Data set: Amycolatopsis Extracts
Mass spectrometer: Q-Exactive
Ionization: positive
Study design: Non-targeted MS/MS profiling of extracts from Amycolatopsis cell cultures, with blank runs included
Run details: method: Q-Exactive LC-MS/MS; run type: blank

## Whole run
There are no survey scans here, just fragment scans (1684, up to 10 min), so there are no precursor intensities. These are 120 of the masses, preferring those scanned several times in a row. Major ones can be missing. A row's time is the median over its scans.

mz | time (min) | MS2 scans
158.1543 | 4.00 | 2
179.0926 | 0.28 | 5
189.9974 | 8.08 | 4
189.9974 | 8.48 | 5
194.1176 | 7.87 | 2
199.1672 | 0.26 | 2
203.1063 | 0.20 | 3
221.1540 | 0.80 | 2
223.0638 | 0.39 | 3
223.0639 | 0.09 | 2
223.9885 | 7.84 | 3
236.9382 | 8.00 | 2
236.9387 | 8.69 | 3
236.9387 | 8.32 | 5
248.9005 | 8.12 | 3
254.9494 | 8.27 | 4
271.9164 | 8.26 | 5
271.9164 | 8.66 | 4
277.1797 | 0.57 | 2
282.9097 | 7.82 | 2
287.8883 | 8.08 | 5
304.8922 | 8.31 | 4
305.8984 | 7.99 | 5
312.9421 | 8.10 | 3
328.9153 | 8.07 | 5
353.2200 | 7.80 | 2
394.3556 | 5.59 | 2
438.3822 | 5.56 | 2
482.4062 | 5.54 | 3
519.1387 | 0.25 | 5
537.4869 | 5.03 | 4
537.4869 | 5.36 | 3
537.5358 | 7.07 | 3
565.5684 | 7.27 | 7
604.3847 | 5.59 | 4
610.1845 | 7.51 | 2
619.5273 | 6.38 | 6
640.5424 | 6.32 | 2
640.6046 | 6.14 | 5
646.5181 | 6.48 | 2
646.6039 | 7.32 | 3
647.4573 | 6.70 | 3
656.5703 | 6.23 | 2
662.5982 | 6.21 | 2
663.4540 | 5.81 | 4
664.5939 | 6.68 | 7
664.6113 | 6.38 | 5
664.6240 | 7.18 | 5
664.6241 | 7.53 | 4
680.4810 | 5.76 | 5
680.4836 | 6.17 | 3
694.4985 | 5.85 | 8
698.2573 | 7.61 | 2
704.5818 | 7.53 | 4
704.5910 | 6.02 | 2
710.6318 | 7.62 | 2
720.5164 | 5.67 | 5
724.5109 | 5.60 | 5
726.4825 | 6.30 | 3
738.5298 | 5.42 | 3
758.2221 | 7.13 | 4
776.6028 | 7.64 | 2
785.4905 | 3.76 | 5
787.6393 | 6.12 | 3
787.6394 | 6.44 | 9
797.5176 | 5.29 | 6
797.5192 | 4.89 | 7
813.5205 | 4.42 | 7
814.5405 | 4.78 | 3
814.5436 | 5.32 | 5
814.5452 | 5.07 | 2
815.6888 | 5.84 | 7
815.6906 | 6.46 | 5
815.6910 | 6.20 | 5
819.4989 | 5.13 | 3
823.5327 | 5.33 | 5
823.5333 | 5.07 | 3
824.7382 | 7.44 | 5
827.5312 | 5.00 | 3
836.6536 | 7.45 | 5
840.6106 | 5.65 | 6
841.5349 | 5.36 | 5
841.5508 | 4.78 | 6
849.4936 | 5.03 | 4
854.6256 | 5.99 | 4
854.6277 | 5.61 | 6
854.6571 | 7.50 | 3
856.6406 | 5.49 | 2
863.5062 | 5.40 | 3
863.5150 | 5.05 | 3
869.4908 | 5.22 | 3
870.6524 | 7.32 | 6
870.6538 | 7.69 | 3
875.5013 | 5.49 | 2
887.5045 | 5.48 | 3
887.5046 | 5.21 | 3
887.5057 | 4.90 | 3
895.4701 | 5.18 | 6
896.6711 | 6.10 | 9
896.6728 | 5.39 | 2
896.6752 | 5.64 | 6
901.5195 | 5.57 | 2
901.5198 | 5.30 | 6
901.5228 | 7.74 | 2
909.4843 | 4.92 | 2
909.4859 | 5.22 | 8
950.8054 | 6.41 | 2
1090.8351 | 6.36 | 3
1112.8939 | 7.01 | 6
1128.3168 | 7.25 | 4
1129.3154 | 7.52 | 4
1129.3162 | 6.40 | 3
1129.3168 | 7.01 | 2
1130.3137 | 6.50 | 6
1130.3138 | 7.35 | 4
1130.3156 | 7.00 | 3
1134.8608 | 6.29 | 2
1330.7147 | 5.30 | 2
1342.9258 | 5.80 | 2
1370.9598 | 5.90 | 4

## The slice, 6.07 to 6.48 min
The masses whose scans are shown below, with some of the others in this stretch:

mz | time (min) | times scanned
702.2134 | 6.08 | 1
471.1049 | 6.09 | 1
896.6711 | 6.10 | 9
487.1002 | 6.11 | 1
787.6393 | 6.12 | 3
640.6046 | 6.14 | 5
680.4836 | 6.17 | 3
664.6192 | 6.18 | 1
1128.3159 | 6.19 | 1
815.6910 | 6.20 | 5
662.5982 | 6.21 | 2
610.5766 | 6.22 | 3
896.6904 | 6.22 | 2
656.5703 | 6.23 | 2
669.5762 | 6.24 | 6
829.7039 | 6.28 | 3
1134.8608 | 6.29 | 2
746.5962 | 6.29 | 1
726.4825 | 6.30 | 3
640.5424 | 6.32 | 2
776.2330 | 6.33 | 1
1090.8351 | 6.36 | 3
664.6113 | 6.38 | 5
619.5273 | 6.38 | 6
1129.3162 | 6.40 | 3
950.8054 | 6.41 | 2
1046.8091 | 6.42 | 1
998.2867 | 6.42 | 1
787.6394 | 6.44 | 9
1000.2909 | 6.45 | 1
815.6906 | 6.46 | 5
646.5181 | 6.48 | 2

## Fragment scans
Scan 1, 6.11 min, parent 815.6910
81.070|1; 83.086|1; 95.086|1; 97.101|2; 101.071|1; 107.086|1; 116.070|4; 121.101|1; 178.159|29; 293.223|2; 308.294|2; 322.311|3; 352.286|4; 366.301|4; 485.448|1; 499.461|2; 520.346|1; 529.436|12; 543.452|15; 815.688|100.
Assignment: By mass alone: 116.070 C5H10NO2+, 97.101 C7H13+.

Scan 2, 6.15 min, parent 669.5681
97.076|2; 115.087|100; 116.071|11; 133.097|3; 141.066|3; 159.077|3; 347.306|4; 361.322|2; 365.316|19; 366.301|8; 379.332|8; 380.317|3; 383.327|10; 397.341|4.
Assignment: By mass alone: 116.071 C5H10NO2+, 115.087 C5H11N2O+.

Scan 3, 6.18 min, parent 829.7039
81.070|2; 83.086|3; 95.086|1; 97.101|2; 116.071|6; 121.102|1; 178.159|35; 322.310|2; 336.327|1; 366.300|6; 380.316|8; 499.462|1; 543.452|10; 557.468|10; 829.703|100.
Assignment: By mass alone: 116.071 C5H10NO2+, 97.101 C7H13+, 83.086 C6H11+.

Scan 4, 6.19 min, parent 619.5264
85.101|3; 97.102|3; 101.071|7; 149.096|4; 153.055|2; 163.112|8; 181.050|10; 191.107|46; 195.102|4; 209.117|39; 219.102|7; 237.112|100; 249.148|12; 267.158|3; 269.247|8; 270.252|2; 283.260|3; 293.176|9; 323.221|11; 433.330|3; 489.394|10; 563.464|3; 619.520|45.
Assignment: Formula candidates: C34H71N2O7+, score 0.18; C39H71O5+, score 0.13. By mass alone: 101.071 C4H9N2O+.

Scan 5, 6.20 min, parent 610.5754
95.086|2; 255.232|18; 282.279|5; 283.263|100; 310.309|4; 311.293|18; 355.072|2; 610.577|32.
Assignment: The ion is C38H76NO4+. Confidence 0.95.
Ranked candidates for C38H76NO4 [M]+: bis(2-hexadecanoyloxyethyl)-dimethylazanium, CCCCCCCCCCCCCCCC(=O)OCC[N+](C)(C)CCOC(=O)CCCCCCCCCCCCCCC 18% | other 82%
Annotated peaks: 610.577: C38H76NO4+ (precursor) | 311.293: C20H39O2+ | 310.309: C20H40NO+ | 283.263: C18H35O2+ | 282.279: C18H36NO+ | 255.232: C16H31O2+

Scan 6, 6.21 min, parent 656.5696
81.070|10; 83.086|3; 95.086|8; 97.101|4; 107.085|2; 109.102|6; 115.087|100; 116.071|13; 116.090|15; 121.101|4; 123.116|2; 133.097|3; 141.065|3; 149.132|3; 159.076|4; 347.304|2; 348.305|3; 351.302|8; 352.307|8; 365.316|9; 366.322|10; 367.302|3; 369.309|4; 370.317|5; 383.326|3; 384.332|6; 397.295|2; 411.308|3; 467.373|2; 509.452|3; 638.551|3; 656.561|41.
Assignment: Ion C38H75N2O6+, likely [M+H]+ of C38H74N2O6; structure open. What was isolated is the M+1 isotope of that ion. Confidence 0.81.

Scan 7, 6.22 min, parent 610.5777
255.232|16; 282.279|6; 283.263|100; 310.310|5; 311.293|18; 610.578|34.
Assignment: Tentative composition C38H76NO4+. Confidence 0.82.
Ranked candidates for C38H76NO4 [M]+: bis(2-hexadecanoyloxyethyl)-dimethylazanium, CCCCCCCCCCCCCCCC(=O)OCC[N+](C)(C)CCOC(=O)CCCCCCCCCCCCCCC 36% | other 64%
Annotated peaks: 610.578: C38H76NO4+ (precursor) | 311.293: C20H39O2+ | 310.310: C20H40NO+ | 283.263: C18H35O2+ | 282.279: C18H36NO+ | 255.232: C16H31O2+

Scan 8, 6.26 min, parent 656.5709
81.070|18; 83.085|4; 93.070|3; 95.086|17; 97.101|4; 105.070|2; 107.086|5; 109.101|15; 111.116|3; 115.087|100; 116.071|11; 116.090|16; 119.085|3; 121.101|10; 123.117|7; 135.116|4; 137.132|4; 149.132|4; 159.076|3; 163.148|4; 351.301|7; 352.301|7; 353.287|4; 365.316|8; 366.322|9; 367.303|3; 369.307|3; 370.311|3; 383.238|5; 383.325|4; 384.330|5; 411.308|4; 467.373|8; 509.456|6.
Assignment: By mass alone: 116.071 C5H10NO2+, 115.087 C5H11N2O+.

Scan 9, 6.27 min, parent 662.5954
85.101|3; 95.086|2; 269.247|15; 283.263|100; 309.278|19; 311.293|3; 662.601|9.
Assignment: Formula candidates: C38H80NO7+, score 0.47; C45H76NO2+, score 0.14.

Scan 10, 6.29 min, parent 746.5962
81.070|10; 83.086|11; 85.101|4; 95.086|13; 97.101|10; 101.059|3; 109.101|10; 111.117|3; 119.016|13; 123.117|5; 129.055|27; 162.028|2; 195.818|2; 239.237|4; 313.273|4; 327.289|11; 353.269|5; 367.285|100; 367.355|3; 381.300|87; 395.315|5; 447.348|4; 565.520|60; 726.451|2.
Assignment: Formula candidates: C45H80NO7+, score 0.29. By mass alone: 97.101 C7H13+, 83.086 C6H11+.

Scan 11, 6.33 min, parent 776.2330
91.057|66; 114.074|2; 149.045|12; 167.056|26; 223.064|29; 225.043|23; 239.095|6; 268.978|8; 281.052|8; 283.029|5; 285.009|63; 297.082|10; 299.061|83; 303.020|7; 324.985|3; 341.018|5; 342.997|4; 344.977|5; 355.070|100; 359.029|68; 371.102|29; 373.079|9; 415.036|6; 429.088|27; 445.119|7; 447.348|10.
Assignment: Reads as siloxane background ion. Confidence 0.95.

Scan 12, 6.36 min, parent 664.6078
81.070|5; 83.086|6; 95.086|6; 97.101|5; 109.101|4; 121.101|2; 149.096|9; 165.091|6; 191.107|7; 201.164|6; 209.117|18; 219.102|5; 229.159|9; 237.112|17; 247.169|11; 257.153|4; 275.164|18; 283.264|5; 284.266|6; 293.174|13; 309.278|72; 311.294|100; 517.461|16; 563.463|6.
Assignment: By mass alone: 97.101 C7H13+, 83.086 C6H11+.

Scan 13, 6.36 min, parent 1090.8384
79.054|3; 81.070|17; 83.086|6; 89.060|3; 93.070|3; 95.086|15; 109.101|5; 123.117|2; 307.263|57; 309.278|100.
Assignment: Tentative composition C60H116NO15+. Confidence 0.61.
Ranked candidates for C60H112O15 [M+NH4]+: CCCCCC=CCC=CCCCCCCCC(=O)OCCOCCOCCOCCOCCOCCOCCOCCOCCOCCOCCOCCOC(=O)CCCCCCCC=CCCCCCCCC (in silico) 12% | other 88%
Annotated peaks: 309.278: C20H37O2+ | 307.263: C20H35O2+ | 109.101: C8H13+ | 95.086: C7H11+ | 83.086: C6H11+ | 81.070: C6H9+

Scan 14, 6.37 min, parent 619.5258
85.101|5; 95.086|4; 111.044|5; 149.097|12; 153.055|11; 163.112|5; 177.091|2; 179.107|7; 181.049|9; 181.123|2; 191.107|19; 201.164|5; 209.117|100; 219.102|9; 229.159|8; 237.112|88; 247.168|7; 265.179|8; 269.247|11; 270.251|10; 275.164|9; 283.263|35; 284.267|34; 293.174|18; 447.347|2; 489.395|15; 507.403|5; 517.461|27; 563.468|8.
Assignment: Formula candidates: C34H71N2O7+, score 0.18.

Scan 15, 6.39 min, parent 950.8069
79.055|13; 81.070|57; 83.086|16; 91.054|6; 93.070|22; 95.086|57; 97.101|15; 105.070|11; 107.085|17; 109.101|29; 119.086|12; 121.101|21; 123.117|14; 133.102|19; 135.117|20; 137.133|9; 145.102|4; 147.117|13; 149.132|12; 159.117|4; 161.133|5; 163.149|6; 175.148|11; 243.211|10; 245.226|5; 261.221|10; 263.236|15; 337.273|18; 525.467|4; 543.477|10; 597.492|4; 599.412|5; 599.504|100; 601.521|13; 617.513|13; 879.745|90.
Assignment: Tentative composition C57H108NO9+. Confidence 0.75.
Annotated peaks: 879.745: C57H99O6+ | 617.513: C39H69O5+ | 601.521: C39H69O4+ | 599.412: C33H59O9+ | 543.477: C36H63O3+ | 337.273: C21H37O3+ | 263.236: C18H31O+ | 261.221: C18H29O+ | 245.226: C18H29+ | 243.211: C18H27+ | 175.148: C13H19+ | 163.149: C12H19+ | 161.133: C12H17+ | 149.132: C11H17+ | 147.117: C11H15+ | 137.133: C10H17+ | 135.117: C10H15+ | 133.102: C10H13+ | 123.117: C9H15+ | 121.101: C9H13+ | 119.086: C9H11+ | 109.101: C8H13+ | 107.085: C8H11+ | 105.070: C8H9+ | 97.101: C7H13+ | 95.086: C7H11+ | 93.070: C7H9+ | 91.054: C7H7+ | 83.086: C6H11+ | 81.070: C6H9+ | 79.055: C6H7+

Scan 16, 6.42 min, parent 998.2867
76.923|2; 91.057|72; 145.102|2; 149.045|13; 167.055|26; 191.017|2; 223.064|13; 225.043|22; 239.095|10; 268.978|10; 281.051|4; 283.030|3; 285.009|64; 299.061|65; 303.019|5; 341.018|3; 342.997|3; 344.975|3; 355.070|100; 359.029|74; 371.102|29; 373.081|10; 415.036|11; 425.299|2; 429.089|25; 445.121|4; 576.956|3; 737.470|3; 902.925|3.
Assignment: Reads as siloxane background ion. Confidence 0.95.

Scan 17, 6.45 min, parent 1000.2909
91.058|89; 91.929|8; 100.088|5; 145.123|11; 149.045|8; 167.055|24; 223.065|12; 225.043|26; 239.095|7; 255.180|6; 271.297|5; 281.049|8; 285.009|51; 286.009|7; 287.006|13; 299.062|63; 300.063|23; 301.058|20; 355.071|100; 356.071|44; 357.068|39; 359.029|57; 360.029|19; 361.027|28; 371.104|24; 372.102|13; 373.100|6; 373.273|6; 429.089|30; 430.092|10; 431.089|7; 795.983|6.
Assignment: Reads as siloxane background ion. Confidence 0.95.

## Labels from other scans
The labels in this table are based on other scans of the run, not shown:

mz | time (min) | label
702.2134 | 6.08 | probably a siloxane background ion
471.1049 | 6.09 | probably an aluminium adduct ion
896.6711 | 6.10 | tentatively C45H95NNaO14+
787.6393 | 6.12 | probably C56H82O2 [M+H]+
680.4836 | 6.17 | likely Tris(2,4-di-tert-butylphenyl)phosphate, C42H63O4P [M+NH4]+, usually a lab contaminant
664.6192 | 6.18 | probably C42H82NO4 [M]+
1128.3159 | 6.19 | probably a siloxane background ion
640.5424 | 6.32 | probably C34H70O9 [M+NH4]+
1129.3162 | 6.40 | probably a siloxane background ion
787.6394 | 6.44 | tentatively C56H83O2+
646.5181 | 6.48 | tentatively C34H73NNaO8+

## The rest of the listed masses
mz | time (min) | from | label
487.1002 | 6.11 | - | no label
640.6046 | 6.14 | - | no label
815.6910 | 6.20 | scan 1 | no label
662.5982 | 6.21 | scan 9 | no label
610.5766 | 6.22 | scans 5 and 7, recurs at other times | C38H76NO4+ (perhaps background, or a peak's tail)
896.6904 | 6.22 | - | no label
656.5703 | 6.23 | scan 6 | perhaps an isotope peak of C38H75N2O6+
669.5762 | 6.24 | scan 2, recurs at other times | no label (perhaps background, or a peak's tail)
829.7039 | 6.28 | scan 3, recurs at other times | no label (perhaps background, or a peak's tail)
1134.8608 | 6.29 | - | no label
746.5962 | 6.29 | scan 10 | no label
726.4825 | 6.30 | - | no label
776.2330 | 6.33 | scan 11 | probably a siloxane background ion
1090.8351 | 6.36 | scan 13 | tentatively C60H116NO15+
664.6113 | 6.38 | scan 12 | no label
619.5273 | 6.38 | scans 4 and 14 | no label
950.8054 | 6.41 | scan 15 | tentatively C57H108NO9+
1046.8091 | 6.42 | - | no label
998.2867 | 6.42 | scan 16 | probably a siloxane background ion
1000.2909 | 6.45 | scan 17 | probably a siloxane background ion
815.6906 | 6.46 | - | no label